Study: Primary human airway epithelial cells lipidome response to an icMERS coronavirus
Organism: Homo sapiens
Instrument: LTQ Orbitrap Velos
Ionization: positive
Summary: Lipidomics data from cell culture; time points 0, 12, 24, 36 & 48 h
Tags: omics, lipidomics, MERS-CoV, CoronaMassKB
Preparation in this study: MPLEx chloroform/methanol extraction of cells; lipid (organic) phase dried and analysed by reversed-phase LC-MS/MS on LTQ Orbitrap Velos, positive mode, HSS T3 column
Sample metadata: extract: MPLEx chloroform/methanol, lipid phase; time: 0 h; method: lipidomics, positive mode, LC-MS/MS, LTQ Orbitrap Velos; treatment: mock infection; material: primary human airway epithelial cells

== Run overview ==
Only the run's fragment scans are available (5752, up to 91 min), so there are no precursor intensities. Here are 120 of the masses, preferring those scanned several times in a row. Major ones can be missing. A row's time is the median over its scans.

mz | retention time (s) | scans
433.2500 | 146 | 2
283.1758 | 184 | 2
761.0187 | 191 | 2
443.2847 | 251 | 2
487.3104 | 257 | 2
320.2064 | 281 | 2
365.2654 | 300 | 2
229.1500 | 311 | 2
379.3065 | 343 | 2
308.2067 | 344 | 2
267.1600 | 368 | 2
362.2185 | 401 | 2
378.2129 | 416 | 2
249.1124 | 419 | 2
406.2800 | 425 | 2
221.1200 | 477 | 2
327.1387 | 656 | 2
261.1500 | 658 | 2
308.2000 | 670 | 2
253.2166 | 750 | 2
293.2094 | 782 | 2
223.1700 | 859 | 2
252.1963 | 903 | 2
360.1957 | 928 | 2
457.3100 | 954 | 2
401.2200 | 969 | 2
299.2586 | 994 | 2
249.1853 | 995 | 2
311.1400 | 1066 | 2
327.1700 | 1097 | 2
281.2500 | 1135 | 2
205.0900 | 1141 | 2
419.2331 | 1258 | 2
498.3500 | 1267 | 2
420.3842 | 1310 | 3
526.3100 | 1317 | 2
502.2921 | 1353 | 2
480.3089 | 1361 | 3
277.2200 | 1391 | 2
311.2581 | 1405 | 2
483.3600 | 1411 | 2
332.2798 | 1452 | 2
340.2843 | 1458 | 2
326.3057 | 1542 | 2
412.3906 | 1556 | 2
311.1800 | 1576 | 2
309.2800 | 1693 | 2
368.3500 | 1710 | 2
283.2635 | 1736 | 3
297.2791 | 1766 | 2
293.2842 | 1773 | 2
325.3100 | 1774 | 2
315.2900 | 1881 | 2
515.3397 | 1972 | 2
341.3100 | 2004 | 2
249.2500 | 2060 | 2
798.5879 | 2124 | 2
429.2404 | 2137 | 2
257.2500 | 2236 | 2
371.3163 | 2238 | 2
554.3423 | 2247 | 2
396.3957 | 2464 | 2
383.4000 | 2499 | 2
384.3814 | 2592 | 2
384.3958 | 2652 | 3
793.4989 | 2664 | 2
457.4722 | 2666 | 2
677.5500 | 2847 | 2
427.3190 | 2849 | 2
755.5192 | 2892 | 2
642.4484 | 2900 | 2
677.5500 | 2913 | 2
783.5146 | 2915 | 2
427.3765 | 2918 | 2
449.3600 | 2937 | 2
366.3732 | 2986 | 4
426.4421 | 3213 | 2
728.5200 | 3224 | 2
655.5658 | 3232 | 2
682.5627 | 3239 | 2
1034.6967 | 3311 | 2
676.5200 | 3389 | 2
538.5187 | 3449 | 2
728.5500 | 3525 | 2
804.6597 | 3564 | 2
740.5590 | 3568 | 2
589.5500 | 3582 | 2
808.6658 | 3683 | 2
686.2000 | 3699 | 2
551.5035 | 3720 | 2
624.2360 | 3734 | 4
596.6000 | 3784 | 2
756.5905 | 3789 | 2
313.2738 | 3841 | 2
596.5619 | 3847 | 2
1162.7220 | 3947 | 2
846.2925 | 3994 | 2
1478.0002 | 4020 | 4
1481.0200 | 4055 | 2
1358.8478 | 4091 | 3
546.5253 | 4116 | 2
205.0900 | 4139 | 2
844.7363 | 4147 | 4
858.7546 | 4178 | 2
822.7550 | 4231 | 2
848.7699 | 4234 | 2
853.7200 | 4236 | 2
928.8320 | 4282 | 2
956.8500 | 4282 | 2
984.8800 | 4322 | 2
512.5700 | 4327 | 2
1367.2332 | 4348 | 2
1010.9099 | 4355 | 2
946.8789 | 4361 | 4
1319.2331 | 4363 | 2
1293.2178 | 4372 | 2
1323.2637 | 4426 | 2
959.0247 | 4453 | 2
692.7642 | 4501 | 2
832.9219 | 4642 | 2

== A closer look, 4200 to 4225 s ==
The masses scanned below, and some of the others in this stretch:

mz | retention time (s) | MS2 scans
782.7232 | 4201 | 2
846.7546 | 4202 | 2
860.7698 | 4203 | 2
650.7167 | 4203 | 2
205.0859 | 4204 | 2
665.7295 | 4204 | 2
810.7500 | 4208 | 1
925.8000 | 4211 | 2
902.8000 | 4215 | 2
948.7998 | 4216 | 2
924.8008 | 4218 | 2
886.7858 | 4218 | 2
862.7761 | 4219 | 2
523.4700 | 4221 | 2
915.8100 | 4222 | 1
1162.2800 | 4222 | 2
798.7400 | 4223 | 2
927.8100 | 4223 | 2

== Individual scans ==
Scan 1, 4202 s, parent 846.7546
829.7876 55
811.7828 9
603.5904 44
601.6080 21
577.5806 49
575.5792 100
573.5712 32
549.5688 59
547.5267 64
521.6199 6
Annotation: Ion formula probably C53H100NO6+.

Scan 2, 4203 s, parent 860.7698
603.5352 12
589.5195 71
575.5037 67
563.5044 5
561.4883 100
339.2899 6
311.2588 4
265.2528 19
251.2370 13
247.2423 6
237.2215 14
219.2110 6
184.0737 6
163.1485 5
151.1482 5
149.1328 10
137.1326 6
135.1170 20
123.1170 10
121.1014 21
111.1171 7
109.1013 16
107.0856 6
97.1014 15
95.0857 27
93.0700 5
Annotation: [M+NH4]+ of TG 51:3, C54H98O6 (rule-based lipid annotation).
Peak assignments:
  m/z 93.0700 C7H9+
  m/z 95.0857 C7H11+
  m/z 97.1014 C7H13+
  m/z 107.0856 C8H11+
  m/z 109.1013 C8H13+
  m/z 111.1171 C8H15+
  m/z 121.1014 C9H13+
  m/z 123.1170 C9H15+
  m/z 135.1170 C10H15+
  m/z 137.1326 C10H17+
  m/z 149.1328 C11H17+
  m/z 151.1482 C11H19+
  m/z 163.1485 C12H19+
  m/z 219.2110 C16H27+
  m/z 237.2215 C16H29O+
  m/z 247.2423 C18H31+
  m/z 251.2370 C17H31O+
  m/z 265.2528 C18H33O+
  m/z 311.2588 C19H35O3+
  m/z 339.2899 C21H39O3+
  m/z 561.4883 C36H65O4+
  m/z 563.5044 C36H67O4+
  m/z 575.5037 C37H67O4+
  m/z 589.5195 C38H69O4+
  m/z 603.5352 C39H71O4+

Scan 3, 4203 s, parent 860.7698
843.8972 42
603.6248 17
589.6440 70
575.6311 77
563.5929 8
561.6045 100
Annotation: Ion formula C54H102NO6+; adduct and structure open. This scan alone may not settle the call.

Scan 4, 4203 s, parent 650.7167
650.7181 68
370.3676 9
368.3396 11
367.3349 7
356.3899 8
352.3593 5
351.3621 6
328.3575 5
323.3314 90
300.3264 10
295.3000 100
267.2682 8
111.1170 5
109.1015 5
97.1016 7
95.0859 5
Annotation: Small ions: 109.1015 C8H13+, 97.1016 C7H13+. Candidate ion formulas, none certain: C44H92NO+, score 0.43. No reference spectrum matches.

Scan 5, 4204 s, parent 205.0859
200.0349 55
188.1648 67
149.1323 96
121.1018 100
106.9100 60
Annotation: Ion formula probably C12H13O3+.

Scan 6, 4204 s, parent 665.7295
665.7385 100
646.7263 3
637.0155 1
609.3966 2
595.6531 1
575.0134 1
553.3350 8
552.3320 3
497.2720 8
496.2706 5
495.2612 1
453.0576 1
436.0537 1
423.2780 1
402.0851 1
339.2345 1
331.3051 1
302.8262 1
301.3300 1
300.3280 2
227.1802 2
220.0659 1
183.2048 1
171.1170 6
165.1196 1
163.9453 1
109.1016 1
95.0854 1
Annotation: Small ions: 171.1170 C13H15+, 109.1016 C8H13+, 95.0854 C7H11+. No formula scored well. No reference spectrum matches.

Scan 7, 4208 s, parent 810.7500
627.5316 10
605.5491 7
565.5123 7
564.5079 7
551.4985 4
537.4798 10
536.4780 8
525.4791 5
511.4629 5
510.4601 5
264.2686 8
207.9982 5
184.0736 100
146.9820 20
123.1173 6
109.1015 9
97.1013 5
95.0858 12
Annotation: Small ions: 123.1173 C9H15+, 109.1015 C8H13+, 95.0858 C7H11+. No formula scored well. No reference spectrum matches.

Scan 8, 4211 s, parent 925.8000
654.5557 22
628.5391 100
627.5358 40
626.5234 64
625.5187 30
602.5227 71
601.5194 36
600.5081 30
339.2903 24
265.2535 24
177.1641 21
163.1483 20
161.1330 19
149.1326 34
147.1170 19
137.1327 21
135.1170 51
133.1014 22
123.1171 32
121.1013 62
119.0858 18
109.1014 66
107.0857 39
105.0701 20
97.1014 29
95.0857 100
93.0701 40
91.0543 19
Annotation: Ion formula probably C59H106NO6+. What was isolated is the M+1 isotope of that ion.

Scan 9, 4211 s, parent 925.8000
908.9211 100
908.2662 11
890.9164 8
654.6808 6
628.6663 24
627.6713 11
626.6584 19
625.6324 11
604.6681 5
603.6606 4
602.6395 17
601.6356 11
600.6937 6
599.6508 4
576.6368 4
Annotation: Ion formula probably C59H106NO6+. What was isolated is the M+1 isotope of that ion.

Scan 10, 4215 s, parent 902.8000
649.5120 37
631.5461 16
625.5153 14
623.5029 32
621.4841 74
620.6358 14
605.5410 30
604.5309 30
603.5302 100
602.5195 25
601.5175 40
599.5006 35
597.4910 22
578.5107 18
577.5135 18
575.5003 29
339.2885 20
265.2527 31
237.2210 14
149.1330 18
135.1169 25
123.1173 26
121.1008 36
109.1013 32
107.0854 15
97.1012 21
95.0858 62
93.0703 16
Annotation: Small ions: 149.1330 C11H17+, 135.1169 C10H15+, 123.1173 C9H15+, 121.1008 C9H13+, 109.1013 C8H13+, 107.0854 C8H11+, 97.1012 C7H13+, 95.0858 C7H11+, 93.0703 C7H9+. No formula scored well. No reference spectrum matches.

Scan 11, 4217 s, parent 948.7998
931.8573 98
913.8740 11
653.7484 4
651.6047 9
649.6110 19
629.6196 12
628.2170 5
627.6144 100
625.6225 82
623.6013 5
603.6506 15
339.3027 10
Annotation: Ion formula probably C61H106NO6+.

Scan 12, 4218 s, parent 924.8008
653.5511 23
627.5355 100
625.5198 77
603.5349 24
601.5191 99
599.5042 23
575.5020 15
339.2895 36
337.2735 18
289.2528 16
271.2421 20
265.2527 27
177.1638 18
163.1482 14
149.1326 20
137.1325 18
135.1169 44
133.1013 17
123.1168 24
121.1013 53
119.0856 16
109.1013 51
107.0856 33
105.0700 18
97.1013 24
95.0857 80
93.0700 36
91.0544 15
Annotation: triacylglycerol; TG 56:6; C59H102O6; [M+NH4]+. Sum composition; the individual chains are not resolved.
Peak assignments:
  m/z 91.0544 C7H7+
  m/z 93.0700 C7H9+
  m/z 95.0857 C7H11+
  m/z 97.1013 C7H13+
  m/z 105.0700 C8H9+
  m/z 107.0856 C8H11+
  m/z 109.1013 C8H13+
  m/z 119.0856 C9H11+
  m/z 121.1013 C9H13+
  m/z 123.1168 C9H15+
  m/z 133.1013 C10H13+
  m/z 135.1169 C10H15+
  m/z 137.1325 C10H17+
  m/z 149.1326 C11H17+
  m/z 163.1482 C12H19+
  m/z 177.1638 C13H21+
  m/z 265.2527 C18H33O+
  m/z 271.2421 C20H31+
  m/z 289.2528 C20H33O+
  m/z 337.2735 C21H37O3+
  m/z 339.2895 C21H39O3+
  m/z 575.5020 C37H67O4+
  m/z 599.5042 C39H67O4+
  m/z 601.5191 C39H69O4+
  m/z 603.5349 C39H71O4+
  m/z 625.5198 C41H69O4+
  m/z 627.5355 C41H71O4+
  m/z 653.5511 C43H73O4+

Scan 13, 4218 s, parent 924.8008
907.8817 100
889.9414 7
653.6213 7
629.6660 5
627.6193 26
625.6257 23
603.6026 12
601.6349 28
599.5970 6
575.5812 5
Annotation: Ion formula probably C59H106NO6+. Some main peaks are unassigned, so the spectrum may be mixed.

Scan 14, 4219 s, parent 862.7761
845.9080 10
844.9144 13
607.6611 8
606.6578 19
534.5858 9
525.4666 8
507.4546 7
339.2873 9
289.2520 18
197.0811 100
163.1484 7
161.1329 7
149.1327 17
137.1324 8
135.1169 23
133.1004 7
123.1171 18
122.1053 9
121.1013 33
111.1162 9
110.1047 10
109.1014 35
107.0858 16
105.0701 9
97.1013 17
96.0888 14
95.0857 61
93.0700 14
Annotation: Small ions: 163.1484 C12H19+, 161.1329 C12H17+, 149.1327 C11H17+, 137.1324 C10H17+, 135.1169 C10H15+, 123.1171 C9H15+, 121.1013 C9H13+, 111.1162 C8H15+, 109.1014 C8H13+, 107.0858 C8H11+, 105.0701 C8H9+, 97.1013 C7H13+, 95.0857 C7H11+, 93.0700 C7H9+. No formula scored well. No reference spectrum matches.

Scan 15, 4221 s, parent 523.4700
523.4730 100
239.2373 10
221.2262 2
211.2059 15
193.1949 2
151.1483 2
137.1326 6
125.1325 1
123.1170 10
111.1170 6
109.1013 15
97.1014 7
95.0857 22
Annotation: Ion formula probably C33H63O4+.
Peak assignments:
  m/z 95.0857 C7H11+
  m/z 97.1014 C7H13+
  m/z 109.1013 C8H13+
  m/z 111.1170 C8H15+
  m/z 123.1170 C9H15+
  m/z 125.1325 C9H17+
  m/z 137.1326 C10H17+
  m/z 151.1483 C11H19+
  m/z 193.1949 C14H25+
  m/z 211.2059 C14H27O+
  m/z 221.2262 C16H29+
  m/z 239.2373 C16H31O+
  m/z 523.4730 C33H63O4+ (precursor)

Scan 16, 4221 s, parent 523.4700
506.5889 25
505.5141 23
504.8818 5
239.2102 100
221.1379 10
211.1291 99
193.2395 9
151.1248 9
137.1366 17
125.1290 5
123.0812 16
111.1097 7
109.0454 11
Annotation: Ion formula C33H63O4+; adduct and structure open. This scan alone may not settle the call.

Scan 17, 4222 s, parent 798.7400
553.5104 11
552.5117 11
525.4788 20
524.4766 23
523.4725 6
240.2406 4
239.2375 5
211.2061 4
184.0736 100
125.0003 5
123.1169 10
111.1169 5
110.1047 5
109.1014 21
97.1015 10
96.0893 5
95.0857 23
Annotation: Small ions: 123.1169 C9H15+, 109.1014 C8H13+, 97.1015 C7H13+, 95.0857 C7H11+. No formula scored well. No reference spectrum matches.

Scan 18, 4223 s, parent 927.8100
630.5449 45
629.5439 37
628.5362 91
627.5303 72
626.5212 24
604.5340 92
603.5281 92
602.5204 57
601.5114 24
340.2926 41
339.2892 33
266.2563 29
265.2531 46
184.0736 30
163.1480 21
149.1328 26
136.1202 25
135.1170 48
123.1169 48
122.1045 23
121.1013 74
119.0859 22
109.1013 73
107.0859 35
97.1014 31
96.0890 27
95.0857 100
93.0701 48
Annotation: Ion formula probably C58H107N2O6+. This ion alone may not settle the call.
Peak assignments:
  m/z 93.0701 C7H9+
  m/z 95.0857 C7H11+
  m/z 97.1014 C7H13+
  m/z 107.0859 C8H11+
  m/z 109.1013 C8H13+
  m/z 119.0859 C9H11+
  m/z 121.1013 C9H13+
  m/z 123.1169 C9H15+
  m/z 135.1170 C10H15+
  m/z 149.1328 C11H17+
  m/z 163.1480 C12H19+
  m/z 265.2531 C18H33O+
  m/z 339.2892 C21H39O3+
  m/z 604.5340 C38H70NO4+
  m/z 627.5303 C36H71N2O6+
  m/z 629.5439 C36H73N2O6+
  m/z 630.5449 C40H72NO4+

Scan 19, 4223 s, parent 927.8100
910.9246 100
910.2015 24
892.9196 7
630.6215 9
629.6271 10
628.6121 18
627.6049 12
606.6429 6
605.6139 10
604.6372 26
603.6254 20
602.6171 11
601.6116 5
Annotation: Ion formula probably C58H107N2O6+. This ion alone may not settle the call. Some main peaks are unassigned, so the spectrum may be mixed.

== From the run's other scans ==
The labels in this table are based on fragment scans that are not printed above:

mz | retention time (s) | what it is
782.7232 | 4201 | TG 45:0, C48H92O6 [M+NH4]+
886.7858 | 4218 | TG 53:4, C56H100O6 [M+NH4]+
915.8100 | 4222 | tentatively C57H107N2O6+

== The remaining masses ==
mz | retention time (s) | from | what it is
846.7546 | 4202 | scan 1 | tentatively C53H100NO6+
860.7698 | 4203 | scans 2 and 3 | TG 51:3, C54H98O6 [M+NH4]+
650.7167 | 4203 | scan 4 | unknown
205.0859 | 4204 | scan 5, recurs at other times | tentatively C12H13O3+ (perhaps background, or a peak's tail)
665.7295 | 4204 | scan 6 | unknown
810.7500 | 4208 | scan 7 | unknown
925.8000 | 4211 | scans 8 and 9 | perhaps an isotope peak of C59H106NO6+
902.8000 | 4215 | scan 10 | unknown
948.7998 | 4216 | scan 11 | tentatively C61H106NO6+
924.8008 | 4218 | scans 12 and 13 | TG 56:6, C59H102O6 [M+NH4]+
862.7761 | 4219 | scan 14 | unknown
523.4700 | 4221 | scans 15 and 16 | tentatively C33H63O4+
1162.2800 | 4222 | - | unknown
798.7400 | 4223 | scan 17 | unknown
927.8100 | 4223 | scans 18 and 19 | tentatively C58H107N2O6+